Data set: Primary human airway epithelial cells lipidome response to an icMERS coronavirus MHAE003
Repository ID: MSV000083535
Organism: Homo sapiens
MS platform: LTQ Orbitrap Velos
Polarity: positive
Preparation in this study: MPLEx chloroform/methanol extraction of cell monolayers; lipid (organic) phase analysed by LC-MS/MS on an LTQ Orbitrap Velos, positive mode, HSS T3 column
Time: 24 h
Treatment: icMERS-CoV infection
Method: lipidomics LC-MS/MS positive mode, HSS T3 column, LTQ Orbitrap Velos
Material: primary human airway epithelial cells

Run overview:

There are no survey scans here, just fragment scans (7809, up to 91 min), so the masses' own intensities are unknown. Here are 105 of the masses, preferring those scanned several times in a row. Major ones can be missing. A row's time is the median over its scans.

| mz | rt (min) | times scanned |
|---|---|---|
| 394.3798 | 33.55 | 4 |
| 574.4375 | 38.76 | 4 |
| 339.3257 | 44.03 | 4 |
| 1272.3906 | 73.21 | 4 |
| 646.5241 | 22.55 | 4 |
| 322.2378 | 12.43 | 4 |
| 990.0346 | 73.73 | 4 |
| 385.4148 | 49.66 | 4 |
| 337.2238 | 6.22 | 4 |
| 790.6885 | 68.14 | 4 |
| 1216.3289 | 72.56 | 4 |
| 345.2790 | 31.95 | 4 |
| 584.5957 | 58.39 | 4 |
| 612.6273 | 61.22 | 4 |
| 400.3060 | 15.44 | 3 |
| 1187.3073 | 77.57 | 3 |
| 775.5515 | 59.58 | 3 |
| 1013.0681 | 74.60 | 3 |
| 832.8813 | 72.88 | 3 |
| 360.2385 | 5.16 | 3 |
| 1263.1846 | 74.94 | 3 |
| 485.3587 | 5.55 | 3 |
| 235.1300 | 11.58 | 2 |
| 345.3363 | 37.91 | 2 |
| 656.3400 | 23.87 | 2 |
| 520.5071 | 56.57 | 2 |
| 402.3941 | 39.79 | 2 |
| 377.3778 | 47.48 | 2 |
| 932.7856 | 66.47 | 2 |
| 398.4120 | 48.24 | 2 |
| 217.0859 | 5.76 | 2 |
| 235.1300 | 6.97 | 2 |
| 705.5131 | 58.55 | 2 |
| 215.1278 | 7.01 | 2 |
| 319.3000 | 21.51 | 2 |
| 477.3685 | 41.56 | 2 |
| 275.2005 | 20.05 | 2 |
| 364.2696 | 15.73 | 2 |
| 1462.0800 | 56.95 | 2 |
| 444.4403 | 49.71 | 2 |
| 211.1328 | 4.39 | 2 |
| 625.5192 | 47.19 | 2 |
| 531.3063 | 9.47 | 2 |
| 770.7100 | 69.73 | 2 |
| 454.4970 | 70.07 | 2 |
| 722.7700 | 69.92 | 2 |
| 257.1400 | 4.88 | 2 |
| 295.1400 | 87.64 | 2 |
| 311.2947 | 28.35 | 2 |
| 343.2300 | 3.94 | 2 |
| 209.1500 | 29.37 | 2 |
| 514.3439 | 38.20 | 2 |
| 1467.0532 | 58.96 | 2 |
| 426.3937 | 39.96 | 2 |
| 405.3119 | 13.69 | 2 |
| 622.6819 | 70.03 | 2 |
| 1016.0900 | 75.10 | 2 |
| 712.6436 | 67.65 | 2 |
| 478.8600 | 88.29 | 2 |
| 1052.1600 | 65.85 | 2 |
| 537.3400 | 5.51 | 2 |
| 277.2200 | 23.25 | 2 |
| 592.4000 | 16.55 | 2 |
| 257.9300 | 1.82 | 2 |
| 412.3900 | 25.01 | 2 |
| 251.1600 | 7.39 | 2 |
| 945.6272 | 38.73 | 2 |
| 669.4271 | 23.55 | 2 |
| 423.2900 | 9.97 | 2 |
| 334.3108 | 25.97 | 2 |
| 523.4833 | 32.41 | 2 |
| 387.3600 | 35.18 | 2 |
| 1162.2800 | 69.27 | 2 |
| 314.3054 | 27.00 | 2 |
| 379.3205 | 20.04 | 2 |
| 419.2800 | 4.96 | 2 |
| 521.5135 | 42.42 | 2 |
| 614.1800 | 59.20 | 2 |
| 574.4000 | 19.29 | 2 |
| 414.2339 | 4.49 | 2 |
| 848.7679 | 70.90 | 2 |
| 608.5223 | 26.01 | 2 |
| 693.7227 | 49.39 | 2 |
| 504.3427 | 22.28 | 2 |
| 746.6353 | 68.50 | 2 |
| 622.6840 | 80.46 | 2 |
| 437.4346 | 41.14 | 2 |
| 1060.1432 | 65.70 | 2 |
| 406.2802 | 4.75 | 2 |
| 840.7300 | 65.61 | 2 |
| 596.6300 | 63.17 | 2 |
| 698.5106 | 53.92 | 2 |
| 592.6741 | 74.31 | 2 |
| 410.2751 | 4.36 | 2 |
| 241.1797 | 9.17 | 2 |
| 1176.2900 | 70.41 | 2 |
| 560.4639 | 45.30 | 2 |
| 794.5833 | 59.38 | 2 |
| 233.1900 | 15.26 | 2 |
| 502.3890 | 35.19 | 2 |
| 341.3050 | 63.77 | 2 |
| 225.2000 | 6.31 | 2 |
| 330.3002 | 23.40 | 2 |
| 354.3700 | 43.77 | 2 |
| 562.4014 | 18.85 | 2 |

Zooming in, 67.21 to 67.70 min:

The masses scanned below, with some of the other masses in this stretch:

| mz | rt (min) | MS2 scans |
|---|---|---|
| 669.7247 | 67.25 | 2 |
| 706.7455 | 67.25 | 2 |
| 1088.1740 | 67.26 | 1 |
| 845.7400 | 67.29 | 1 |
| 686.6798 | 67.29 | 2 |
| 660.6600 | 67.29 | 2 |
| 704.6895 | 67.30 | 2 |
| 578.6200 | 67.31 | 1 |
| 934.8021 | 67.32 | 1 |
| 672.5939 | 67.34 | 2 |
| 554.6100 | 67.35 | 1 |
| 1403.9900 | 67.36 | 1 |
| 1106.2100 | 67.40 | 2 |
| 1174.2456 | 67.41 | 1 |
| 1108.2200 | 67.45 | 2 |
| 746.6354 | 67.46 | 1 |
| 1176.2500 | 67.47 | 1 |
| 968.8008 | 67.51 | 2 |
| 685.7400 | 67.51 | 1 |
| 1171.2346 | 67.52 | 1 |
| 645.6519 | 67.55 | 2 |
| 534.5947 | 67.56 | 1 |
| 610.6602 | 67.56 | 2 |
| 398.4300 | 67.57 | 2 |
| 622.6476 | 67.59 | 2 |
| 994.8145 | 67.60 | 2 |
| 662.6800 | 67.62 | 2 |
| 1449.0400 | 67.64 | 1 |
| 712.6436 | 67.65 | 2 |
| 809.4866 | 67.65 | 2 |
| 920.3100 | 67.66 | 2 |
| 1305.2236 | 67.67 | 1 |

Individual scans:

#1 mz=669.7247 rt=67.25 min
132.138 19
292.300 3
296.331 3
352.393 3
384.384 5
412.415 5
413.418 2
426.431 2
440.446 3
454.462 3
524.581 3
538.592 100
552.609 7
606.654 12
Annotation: Reads as inorganic or metal-containing ion. This scan alone may not settle the call. (p = 0.74)

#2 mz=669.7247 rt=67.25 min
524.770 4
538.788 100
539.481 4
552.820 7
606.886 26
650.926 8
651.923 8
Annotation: Reads as inorganic or metal-containing ion. This scan alone may not settle the call. (p = 0.76)

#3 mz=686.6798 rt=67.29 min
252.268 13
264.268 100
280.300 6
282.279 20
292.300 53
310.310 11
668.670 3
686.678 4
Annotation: Level 3: Cer 46:2;O2 | C46H89NO3 | [M+H-H2O]+. Sum composition; the individual chains are not resolved.
Peak assignments:
  m/z 686.678 C46H88NO2+ precursor
  m/z 310.310 C20H40NO+
  m/z 292.300 C20H38N+
  m/z 282.279 C18H36NO+
  m/z 280.300 C19H38N+
  m/z 264.268 C18H34N+
  m/z 252.268 C17H34N+

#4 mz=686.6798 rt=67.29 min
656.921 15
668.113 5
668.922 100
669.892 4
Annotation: Ion formula C46H88NO2+; adduct and structure open. This scan alone may not settle the call. Much of the strong signal is not assigned to this ion.

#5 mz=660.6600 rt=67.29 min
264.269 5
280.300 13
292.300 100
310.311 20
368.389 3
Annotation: Likely the lipid Cer 44:1;O2 (C44H87NO3, [M+H-H2O]+). (p = 0.81).
Peak assignments:
  m/z 310.311 C20H40NO+
  m/z 292.300 C20H38N+
  m/z 280.300 C19H38N+
  m/z 264.269 C18H34N+

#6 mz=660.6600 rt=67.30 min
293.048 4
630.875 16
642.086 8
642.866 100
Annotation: Ion formula C44H86NO2+; adduct and structure open. This scan alone may not settle the call. Much of the strong signal is not assigned to this ion.

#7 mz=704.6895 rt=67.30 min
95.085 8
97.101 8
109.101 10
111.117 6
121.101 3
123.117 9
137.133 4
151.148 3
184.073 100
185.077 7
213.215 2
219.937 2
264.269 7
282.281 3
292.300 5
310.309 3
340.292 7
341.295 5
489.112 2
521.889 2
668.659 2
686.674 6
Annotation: Small ions: 123.117 C9H15+, 111.117 C8H15+, 109.101 C8H13+, 97.101 C7H13+, 95.085 C7H11+.

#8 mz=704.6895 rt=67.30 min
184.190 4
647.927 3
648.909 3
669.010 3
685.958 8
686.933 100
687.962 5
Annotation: Tentative composition C46H90NO3+. Another ion of the same compound would help confirm this. Much of the strong signal is not assigned to this ion.

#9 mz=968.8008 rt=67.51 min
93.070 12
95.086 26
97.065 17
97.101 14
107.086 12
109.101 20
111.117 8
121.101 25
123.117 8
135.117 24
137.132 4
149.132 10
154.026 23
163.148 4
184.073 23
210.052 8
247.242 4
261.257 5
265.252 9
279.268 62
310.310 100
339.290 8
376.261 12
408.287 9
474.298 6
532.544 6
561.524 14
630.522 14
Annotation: C57H111NO8P+; most likely C57H110NO8P as [M+H]+. No structure assigned. (p = 0.76).
Peak assignments:
  m/z 630.522 C36H73NO5P+
  m/z 561.524 C37H69O3+
  m/z 408.287 C20H43NO5P+
  m/z 339.290 C21H39O3+
  m/z 310.310 C20H40NO+
  m/z 279.268 C19H35O+
  m/z 265.252 C18H33O+
  m/z 261.257 C19H33+
  m/z 210.052 C6H13NO5P+
  m/z 184.073 C5H15NO4P+
  m/z 154.026 C3H9NO4P+
  m/z 149.132 C11H17+
  m/z 135.117 C10H15+
  m/z 123.117 C9H15+
  m/z 121.101 C9H13+
  m/z 111.117 C8H15+
  m/z 109.101 C8H13+
  m/z 107.086 C8H11+
  m/z 97.101 C7H13+
  m/z 97.065 C6H9O+
  m/z 95.086 C7H11+
  m/z 93.070 C7H9+
Candidates for C57H110NO8P [M+H]+, with the chance of each:
  CCCCCCCCC=CCCCCCCCC(=O)OC(COC=CCCCCCCCCCCCCCC)COP(=O)(O)OCCNC(=O)CCCCCCCCCCCCCCCCC: 10%
  something else: 90%

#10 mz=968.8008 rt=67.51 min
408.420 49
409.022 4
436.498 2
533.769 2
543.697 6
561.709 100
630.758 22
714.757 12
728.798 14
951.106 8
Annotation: Tentative composition C57H111NO8P+. This scan alone may not settle the call.

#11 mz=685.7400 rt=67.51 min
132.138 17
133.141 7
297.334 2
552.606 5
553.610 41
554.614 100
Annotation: Reads as inorganic or metal-containing ion. This scan alone may not settle the call. (p = 0.76)

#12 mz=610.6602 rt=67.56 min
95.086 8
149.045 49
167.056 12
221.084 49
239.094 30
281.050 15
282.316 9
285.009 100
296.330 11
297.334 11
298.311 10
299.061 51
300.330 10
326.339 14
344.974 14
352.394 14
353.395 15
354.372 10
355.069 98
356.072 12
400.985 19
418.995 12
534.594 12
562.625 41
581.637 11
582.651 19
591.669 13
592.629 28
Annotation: Small ions: 95.086 C7H11+.

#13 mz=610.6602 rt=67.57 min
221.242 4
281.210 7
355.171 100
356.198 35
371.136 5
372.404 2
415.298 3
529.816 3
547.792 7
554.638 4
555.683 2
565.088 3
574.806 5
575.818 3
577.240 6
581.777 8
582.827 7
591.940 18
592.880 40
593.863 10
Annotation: Reads as siloxane background ion. This scan alone may not settle the call. (p = 0.93)

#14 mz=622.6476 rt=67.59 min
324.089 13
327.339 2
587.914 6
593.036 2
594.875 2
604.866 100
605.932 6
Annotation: Tentative composition C41H84NO2+. This scan alone may not settle the call.

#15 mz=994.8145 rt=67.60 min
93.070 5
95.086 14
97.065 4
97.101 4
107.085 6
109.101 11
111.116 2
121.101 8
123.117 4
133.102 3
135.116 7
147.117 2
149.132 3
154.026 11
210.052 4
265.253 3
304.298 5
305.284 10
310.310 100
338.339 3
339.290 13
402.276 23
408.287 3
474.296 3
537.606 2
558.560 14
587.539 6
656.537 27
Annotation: C59H113NO8P+; most likely C59H112NO8P as [M+H]+. No structure assigned. (p = 0.77).
Peak assignments:
  m/z 656.537 C38H75NO5P+
  m/z 587.539 C39H71O3+
  m/z 558.560 C38H72NO+
  m/z 402.276 C21H41NO4P+
  m/z 339.290 C21H39O3+
  m/z 310.310 C20H40NO+
  m/z 305.284 C21H37O+
  m/z 304.298 C21H38N+
  m/z 210.052 C6H13NO5P+
  m/z 154.026 C3H9NO4P+
  m/z 135.116 C10H15+
  m/z 123.117 C9H15+
  m/z 121.101 C9H13+
  m/z 109.101 C8H13+
  m/z 107.085 C8H11+
  m/z 97.101 C7H13+
  m/z 97.065 C6H9O+
  m/z 95.086 C7H11+
  m/z 93.070 C7H9+

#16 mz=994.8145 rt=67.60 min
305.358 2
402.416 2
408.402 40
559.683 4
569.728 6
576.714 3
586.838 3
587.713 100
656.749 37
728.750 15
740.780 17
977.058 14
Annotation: Tentative composition C59H113NO8P+. This scan alone may not settle the call.

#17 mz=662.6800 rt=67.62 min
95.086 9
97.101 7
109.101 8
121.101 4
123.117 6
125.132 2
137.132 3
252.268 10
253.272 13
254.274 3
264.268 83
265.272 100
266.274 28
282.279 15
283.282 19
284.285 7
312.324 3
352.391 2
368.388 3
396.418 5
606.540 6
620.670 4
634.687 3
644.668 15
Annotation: Tentative composition C44H88NO2+.

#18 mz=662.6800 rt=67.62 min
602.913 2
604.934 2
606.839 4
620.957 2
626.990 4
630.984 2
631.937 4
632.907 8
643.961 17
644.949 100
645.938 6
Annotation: Tentative composition C44H88NO2+. This scan alone may not settle the call.

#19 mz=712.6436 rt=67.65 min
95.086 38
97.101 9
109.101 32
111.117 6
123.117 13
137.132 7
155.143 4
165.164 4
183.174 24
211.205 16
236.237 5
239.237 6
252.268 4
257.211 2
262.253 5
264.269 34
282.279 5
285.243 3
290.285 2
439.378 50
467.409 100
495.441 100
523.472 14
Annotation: Ion formula C43H86NO6+; adduct and structure open. (p = 1.00). Likely class: Glycerolipids.
Peak assignments:
  m/z 523.472 C33H63O4+ (loss of C10H23NO2)
  m/z 495.441 C31H59O4+
  m/z 467.409 C29H55O4+
  m/z 439.378 C27H51O4+
  m/z 282.279 C18H36NO+
  m/z 264.269 C18H34N+
  m/z 262.253 C18H32N+
  m/z 239.237 C16H31O+
  m/z 236.237 C16H30N+
  m/z 211.205 C14H27O+
  m/z 183.174 C12H23O+
  m/z 137.132 C10H17+
  m/z 123.117 C9H15+
  m/z 111.117 C8H15+
  m/z 109.101 C8H13+
  m/z 97.101 C7H13+
  m/z 95.086 C7H11+

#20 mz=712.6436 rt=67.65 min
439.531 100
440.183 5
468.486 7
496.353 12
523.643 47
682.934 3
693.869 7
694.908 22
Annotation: Tentative composition C43H86NO6+.

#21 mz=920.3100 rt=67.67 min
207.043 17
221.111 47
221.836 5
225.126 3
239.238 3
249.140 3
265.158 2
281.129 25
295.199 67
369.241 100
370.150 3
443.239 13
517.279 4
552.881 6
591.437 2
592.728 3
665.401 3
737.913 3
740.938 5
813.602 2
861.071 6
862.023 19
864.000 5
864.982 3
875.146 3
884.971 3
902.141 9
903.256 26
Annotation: Reads as siloxane background ion. This scan alone may not settle the call. (p = 0.93)

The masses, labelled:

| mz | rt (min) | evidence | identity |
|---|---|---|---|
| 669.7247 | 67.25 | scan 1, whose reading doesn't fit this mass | unknown |
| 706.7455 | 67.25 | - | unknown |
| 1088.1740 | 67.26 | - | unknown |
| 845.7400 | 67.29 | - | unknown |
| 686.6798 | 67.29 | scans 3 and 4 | Cer 46:2;O2, C46H89NO3 [M+H-H2O]+ |
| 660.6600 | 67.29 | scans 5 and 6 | likely Cer 44:1;O2, C44H87NO3 [M+H-H2O]+ |
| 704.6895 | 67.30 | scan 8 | tentatively C46H90NO3+ (the spectrum may be mixed) |
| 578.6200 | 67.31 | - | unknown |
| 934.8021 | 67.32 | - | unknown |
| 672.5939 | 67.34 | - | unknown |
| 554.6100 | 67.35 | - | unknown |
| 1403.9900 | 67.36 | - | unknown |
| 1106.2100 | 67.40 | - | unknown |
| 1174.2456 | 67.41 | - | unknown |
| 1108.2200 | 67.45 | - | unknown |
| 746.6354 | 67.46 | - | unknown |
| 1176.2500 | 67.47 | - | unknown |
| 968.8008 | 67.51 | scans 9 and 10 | probably C57H110NO8P [M+H]+ |
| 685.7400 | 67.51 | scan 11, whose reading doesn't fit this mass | unknown |
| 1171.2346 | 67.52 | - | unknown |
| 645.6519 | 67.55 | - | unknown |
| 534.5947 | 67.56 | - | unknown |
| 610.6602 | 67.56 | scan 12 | unknown |
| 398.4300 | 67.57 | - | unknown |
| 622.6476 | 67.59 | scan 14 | tentatively C41H84NO2+ |
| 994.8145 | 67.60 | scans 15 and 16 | probably C59H112NO8P [M+H]+ |
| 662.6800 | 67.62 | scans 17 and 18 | tentatively C44H88NO2+ |
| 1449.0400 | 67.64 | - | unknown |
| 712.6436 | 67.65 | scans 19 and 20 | C43H86NO6+ |
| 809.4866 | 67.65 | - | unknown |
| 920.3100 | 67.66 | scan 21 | probably a siloxane background ion |
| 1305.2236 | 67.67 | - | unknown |